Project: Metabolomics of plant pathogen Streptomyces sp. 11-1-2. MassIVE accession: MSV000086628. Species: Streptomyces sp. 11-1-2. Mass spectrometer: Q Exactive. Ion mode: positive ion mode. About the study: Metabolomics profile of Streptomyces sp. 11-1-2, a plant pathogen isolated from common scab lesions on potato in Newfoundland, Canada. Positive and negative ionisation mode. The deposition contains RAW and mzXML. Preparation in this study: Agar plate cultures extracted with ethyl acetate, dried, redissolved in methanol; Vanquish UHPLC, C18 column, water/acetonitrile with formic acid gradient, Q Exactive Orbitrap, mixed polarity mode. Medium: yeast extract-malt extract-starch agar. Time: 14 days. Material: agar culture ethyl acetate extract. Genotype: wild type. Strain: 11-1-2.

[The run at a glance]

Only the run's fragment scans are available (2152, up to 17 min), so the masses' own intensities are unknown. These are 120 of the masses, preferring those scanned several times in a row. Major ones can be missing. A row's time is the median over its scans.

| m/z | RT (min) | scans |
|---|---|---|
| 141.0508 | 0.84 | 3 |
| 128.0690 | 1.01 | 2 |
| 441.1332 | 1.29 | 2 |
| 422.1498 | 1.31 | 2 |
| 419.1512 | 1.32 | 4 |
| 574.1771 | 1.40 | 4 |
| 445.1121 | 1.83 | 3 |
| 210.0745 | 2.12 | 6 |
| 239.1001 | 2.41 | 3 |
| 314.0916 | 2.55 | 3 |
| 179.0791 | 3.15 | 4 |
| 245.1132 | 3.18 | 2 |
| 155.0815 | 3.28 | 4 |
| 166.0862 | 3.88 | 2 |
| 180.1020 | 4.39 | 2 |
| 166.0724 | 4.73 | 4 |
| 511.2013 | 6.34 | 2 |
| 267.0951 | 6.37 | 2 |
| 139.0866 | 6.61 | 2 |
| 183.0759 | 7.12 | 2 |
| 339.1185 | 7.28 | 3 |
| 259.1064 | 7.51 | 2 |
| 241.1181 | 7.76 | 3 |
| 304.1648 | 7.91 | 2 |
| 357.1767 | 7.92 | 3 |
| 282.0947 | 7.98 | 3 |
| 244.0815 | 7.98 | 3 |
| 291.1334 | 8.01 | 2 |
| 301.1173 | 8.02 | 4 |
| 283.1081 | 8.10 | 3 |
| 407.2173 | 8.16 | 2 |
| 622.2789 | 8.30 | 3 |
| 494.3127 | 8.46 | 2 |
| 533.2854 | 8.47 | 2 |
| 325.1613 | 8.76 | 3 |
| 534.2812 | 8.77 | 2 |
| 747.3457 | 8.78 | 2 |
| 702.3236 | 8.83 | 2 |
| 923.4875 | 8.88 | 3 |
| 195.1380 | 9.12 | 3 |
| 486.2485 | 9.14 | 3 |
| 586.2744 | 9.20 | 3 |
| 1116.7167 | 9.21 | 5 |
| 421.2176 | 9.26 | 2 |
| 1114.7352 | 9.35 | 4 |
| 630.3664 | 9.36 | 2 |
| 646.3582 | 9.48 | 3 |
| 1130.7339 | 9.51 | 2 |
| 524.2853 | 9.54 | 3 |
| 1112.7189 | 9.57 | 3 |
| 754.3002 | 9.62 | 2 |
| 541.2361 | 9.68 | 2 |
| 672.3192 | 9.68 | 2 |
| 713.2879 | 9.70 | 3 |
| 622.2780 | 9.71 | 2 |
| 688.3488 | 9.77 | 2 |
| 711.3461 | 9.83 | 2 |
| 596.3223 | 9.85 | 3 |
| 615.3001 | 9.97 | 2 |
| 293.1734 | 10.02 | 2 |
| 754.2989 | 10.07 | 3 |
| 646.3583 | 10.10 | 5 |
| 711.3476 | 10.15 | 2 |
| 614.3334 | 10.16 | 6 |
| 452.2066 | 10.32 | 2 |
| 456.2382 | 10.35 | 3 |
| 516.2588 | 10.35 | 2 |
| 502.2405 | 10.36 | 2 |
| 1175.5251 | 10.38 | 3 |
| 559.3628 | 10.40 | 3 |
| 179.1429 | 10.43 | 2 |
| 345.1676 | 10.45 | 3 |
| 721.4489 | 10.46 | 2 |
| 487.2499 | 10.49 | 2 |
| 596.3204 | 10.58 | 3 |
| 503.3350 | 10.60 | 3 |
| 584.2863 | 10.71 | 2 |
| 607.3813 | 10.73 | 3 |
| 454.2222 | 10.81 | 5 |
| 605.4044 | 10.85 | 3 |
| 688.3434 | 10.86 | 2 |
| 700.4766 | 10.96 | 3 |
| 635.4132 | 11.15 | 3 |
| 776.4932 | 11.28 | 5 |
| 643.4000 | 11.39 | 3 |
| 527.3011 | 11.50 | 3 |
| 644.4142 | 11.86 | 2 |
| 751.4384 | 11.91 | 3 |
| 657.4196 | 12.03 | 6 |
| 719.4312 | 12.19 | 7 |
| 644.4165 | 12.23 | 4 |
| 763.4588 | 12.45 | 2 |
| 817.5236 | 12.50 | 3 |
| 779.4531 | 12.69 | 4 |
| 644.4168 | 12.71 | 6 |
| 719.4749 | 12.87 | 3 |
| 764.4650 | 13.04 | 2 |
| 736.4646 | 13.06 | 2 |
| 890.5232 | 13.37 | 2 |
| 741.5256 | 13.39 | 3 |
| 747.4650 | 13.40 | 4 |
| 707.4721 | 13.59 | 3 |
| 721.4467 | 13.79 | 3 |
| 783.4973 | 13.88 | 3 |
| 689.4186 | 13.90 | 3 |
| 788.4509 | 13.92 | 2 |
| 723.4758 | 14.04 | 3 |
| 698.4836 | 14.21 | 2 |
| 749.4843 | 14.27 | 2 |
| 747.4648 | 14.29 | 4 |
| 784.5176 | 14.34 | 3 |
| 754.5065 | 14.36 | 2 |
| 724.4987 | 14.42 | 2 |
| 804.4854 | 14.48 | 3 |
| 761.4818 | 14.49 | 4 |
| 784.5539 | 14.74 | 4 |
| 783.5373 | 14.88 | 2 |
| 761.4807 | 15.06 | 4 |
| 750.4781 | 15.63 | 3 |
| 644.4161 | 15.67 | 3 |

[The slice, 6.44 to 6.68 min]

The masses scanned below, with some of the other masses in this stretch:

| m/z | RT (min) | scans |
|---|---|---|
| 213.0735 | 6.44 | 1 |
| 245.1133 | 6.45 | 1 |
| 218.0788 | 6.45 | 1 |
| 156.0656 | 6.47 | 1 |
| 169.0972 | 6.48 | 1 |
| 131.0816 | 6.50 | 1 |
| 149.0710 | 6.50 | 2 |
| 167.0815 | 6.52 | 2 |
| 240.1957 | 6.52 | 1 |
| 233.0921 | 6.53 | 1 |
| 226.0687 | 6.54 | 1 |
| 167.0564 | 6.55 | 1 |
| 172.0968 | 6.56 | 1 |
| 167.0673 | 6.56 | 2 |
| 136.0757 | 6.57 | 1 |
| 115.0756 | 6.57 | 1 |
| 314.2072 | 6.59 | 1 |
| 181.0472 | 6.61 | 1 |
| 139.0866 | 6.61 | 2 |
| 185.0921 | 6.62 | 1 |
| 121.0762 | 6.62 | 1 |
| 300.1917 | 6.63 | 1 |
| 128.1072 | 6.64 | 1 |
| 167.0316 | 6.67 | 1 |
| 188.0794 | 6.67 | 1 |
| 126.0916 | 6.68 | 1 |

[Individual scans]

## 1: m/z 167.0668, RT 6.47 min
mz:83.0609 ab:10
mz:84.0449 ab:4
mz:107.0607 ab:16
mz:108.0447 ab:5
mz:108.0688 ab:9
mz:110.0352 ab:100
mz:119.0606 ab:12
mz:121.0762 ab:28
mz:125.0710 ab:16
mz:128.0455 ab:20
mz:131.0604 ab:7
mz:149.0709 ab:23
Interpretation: By mass alone: 110.0352 C4H4N3O+.

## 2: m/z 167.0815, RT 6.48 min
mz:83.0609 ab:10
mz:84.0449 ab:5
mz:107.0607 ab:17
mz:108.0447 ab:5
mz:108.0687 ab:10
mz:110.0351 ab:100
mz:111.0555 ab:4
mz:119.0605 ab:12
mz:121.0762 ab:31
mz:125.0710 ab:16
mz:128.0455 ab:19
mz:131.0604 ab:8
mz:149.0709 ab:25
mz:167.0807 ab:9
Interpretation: C8H11N2O2+; most likely C8H10N2O2 as [M+H]+. No structure assigned.

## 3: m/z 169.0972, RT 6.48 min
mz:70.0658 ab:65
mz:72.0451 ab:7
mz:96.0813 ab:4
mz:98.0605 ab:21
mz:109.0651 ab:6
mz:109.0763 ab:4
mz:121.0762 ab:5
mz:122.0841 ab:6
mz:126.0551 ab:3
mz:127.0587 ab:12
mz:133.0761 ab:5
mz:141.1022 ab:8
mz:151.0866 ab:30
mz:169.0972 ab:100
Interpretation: C8H13N2O2+; most likely C8H12N2O2 as [M+H]+. No structure assigned. Estimated probability 0.72.
Peak assignments:
- 70.0658 C4H8N+ (loss of C4H5NO2)
- 72.0451 C3H6NO+ (loss of C5H7NO)
- 96.0813 C6H10N+ (loss of C2H3NO2)
- 98.0605 C5H8NO+ (loss of C3H5NO)
- 109.0651 C7H9O+ (loss of CH4N2O)
- 109.0763 C6H9N2+ (loss of C2H4O2)
- 121.0762 C7H9N2+ (loss of CH4O2)
- 126.0551 C6H8NO2+ (loss of C2H5N)
- 133.0761 C8H9N2+ (loss of 2 H2O)
- 141.1022 C7H13N2O+ (loss of CO)
- 151.0866 C8H11N2O+ (loss of H2O)
- 169.0972 precursor
Candidates for C8H12N2O2 [M+H]+, with the chance of each:
- Cyclo(-Ala-Pro), CC1N=C(O)C2CCCN2C1=O (0.54)
- N-ethenyl-N-[2-[ethenyl(formyl)amino]ethyl]formamide, C=CN(C=O)CCN(C=C)C=O (0.03)
- 3-[2-[[(Z)-3-oxoprop-1-enyl]amino]ethylamino]prop-2-enal, O=CC=CNCCNC=CC=O (0.03)
- other (0.40)

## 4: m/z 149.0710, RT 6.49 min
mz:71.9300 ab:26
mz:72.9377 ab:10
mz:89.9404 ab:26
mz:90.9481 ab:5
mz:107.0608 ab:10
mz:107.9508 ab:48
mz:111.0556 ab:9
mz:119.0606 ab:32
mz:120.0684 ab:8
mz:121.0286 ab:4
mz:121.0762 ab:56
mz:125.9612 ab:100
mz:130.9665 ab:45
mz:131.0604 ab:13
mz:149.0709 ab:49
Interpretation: The ion is C8H9N2O+.

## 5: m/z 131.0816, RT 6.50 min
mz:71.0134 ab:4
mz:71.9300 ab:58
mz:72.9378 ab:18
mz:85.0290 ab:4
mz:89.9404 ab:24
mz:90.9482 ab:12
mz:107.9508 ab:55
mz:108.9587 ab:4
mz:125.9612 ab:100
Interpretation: C5H11N2O2+; most likely C5H10N2O2 as [M+H]+. No structure assigned. Some main peaks are unassigned, so the spectrum may be mixed.

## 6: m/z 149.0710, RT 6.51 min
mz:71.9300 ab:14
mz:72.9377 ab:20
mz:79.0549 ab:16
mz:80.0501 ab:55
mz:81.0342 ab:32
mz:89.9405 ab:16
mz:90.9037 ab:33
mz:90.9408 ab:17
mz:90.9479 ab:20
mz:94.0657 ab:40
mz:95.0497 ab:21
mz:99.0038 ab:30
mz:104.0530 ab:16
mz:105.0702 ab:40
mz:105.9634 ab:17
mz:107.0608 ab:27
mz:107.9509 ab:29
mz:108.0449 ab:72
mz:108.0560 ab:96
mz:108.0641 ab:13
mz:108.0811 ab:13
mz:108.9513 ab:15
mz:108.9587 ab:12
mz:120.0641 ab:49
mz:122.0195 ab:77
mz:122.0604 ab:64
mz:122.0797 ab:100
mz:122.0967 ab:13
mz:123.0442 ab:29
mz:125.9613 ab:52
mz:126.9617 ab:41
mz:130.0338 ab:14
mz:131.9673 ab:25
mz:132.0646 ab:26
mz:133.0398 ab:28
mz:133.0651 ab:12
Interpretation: Tentative composition C8H9N2O+. Some main peaks are unassigned, so the spectrum may be mixed.

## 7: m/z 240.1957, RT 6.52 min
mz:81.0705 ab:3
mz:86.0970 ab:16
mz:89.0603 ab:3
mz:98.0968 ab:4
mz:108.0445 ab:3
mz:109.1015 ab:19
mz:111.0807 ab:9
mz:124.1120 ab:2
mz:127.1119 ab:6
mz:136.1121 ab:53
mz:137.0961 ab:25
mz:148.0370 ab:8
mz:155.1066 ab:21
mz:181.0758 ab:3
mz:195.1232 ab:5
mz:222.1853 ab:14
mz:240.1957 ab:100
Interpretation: The ion is C14H26NO2+. Estimated probability 0.99.
Peak assignments:
- 81.0705 C6H9+
- 86.0970 C5H12N+
- 98.0968 C6H12N+
- 108.0445 C6H6NO+
- 109.1015 C8H13+
- 111.0807 C7H11O+
- 124.1120 C8H14N+
- 127.1119 C8H15O+
- 136.1121 C9H14N+
- 137.0961 C9H13O+
- 155.1066 C9H15O2+ (loss of C5H11N)
- 222.1853 C14H24NO+ (loss of H2O)
- 240.1957 precursor

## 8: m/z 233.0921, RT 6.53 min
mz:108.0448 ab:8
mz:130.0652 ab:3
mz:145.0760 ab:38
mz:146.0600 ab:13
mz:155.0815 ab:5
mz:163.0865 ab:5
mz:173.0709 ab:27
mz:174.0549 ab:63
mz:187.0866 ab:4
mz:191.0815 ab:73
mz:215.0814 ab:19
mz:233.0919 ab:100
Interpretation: C12H13N2O3+; most likely C12H12N2O3 as [M+H]+. No structure assigned. Estimated probability 0.76.
Peak assignments:
- 108.0448 C6H6NO+
- 130.0652 C9H8N+
- 145.0760 C9H9N2+ (loss of C3H4O3)
- 146.0600 C9H8NO+ (loss of C3H5NO2)
- 163.0865 C9H11N2O+ (loss of C3H2O2)
- 173.0709 C10H9N2O+ (loss of C2H4O2)
- 174.0549 C10H8NO2+ (loss of C2H5NO)
- 187.0866 C11H11N2O+ (loss of CH2O2)
- 191.0815 C10H11N2O2+ (loss of C2H2O)
- 215.0814 C12H11N2O2+ (loss of H2O)
- 233.0919 precursor

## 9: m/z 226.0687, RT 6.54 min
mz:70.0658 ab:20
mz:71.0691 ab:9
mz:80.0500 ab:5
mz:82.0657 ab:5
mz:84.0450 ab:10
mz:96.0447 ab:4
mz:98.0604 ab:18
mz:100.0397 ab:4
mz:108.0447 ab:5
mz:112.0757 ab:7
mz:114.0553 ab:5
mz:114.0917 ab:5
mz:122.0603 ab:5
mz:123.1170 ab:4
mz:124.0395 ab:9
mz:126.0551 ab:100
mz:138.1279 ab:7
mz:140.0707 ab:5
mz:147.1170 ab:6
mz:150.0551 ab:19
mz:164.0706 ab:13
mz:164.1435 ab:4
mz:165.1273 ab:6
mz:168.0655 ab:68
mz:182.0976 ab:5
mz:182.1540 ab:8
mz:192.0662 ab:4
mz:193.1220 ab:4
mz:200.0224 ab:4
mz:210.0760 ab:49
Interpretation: Tentative composition C8H13NNaO5+. This spectrum alone may not be enough to confirm it. Estimated probability 0.68.
Peak assignments:
- 70.0658 C4H8N+
- 80.0500 C5H6N+
- 82.0657 C5H8N+
- 84.0450 C4H6NO+
- 96.0447 C5H6NO+
- 98.0604 C5H8NO+
- 100.0397 C4H6NO2+
- 108.0447 C6H6NO+
- 112.0757 C6H10NO+
- 114.0553 C5H8NO2+
- 114.0917 C6H12NO+
- 122.0603 C7H8NO+
- 124.0395 C6H6NO2+
- 126.0551 C6H8NO2+
- 140.0707 C7H10NO2+ (loss of CH3NaO3)
- 150.0551 C8H8NO2+
- 168.0655 C8H10NO3+
Candidates for C8H13NO5 [M+Na]+, with the chance of each:
- 2-[(2-carboxyacetyl)amino]-3-methylbutanoic acid, CC(C)C(NC(=O)CC(=O)O)C(=O)O (0.14)
- 3-[(1-ethoxy-1-oxopropan-2-yl)amino]-3-oxopropanoic acid, CCOC(=O)C(C)NC(=O)CC(=O)O (0.12)
- other (0.74)

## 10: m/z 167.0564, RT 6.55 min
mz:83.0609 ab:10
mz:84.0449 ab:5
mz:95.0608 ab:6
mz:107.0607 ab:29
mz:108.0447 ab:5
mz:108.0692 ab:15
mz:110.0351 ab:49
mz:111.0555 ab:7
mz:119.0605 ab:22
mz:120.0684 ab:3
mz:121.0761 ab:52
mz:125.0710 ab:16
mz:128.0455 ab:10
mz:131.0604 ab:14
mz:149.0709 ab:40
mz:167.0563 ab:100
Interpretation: The ion is C6H7N4O2+. A better scan would help confirm this.

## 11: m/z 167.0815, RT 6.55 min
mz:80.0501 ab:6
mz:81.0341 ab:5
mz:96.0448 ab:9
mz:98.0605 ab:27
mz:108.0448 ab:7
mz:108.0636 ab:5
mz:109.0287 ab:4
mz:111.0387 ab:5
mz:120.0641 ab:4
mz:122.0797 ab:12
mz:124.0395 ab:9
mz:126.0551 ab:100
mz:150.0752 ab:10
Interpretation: The ion is C8H11N2O2+. Estimated probability 0.99.
Peak assignments:
- 80.0501 C5H6N+ (loss of C3H5NO2)
- 81.0341 C5H5O+ (loss of C3H6N2O)
- 96.0448 C5H6NO+ (loss of C3H5NO)
- 98.0605 C5H8NO+ (loss of C3H3NO)
- 108.0448 C6H6NO+ (loss of C2H5NO)
- 109.0287 C6H5O2+ (loss of C2H6N2)
- 124.0395 C6H6NO2+ (loss of C2H5N)
- 126.0551 C6H8NO2+ (loss of C2H3N)

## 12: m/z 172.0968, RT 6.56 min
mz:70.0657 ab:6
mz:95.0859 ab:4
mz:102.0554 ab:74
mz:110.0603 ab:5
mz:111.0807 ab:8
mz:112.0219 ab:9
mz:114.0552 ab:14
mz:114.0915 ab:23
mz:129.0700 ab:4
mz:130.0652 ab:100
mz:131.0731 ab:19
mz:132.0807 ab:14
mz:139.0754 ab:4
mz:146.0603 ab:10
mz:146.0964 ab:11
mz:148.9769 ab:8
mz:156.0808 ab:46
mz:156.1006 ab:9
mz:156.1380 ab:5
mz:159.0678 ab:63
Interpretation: The ion is C8H14NO3+. A better scan would help confirm this. Some main peaks are unassigned, so the spectrum may be mixed.

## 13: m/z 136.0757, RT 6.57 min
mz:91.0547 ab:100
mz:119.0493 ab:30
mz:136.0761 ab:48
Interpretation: The ion is C8H10NO+. Estimated probability 1.00.
Peak assignments:
- 91.0547 C7H7+ (loss of CH3NO)
- 119.0493 C8H7O+ (loss of NH3)
- 136.0761 precursor

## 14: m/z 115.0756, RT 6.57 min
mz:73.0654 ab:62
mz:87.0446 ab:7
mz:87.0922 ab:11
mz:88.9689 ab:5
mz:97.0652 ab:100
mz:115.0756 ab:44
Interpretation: C6H11O2+; most likely C6H10O2 as [M+H]+. No structure assigned. Estimated probability 0.97.
Peak assignments:
- 73.0654 C4H9O+ (loss of C2H2O)
- 87.0446 C4H7O2+ (loss of C2H4)
- 97.0652 C6H9O+ (loss of H2O)
- 115.0756 precursor
Candidates for C6H10O2 [M+H]+, with the chance of each:
- 5-Hexanolide, CC1CCCC(=O)O1 (0.18)
- 3-hexenoic acid, CCC=CCC(=O)O (0.08)
- Hexane-2,5-dione, CC(=O)CCC(C)=O (0.04)
- 4-ethyl-4-methyloxetan-2-one, CCC1(C)CC(=O)O1 (0.03)
- Gamma-Caprolactone, CCC1CCC(=O)O1 (0.03)
- other (0.64)

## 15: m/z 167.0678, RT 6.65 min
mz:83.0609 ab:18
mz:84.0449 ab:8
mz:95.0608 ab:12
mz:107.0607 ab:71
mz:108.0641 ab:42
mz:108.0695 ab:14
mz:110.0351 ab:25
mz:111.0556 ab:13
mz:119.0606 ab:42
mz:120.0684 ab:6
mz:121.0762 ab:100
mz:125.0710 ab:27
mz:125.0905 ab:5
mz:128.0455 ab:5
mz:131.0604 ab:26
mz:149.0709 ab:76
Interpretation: By mass alone: 125.0710 C6H9N2O+, 121.0762 C7H9N2+, 119.0606 C7H7N2+, 111.0556 C5H7N2O+, 110.0351 C4H4N3O+, 107.0607 C6H7N2+, 95.0608 C5H7N2+.

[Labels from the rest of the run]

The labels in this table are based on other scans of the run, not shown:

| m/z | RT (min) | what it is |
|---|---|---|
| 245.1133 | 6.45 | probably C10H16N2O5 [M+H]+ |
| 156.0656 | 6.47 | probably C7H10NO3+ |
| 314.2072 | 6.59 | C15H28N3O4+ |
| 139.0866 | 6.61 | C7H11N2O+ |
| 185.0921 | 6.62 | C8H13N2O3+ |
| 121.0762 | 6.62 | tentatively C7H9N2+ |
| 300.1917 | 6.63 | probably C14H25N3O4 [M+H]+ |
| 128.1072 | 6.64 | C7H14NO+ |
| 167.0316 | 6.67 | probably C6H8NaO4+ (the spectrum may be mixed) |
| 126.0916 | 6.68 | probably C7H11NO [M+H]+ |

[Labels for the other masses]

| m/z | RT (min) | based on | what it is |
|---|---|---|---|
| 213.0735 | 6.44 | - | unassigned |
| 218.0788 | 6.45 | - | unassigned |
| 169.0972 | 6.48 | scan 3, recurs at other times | probably C8H12N2O2 [M+H]+ (perhaps background, or a peak's tail) |
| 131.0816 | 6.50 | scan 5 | probably C5H10N2O2 [M+H]+ (the spectrum may be mixed) |
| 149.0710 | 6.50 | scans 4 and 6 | probably C8H9N2O+ |
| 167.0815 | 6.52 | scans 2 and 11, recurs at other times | probably C8H10N2O2 [M+H]+ (perhaps background, or a peak's tail) |
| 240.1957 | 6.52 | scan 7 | C14H26NO2+ |
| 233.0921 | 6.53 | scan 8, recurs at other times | probably C12H12N2O3 [M+H]+ (perhaps background, or a peak's tail) |
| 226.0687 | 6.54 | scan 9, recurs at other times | tentatively C8H13NNaO5+ (perhaps background, or a peak's tail) |
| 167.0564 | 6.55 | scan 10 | probably C6H7N4O2+ |
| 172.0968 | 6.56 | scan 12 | probably C8H14NO3+ (the spectrum may be mixed) |
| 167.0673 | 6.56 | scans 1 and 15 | unassigned |
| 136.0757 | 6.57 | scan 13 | C8H10NO+ |
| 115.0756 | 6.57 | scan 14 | probably C6H10O2 [M+H]+ |
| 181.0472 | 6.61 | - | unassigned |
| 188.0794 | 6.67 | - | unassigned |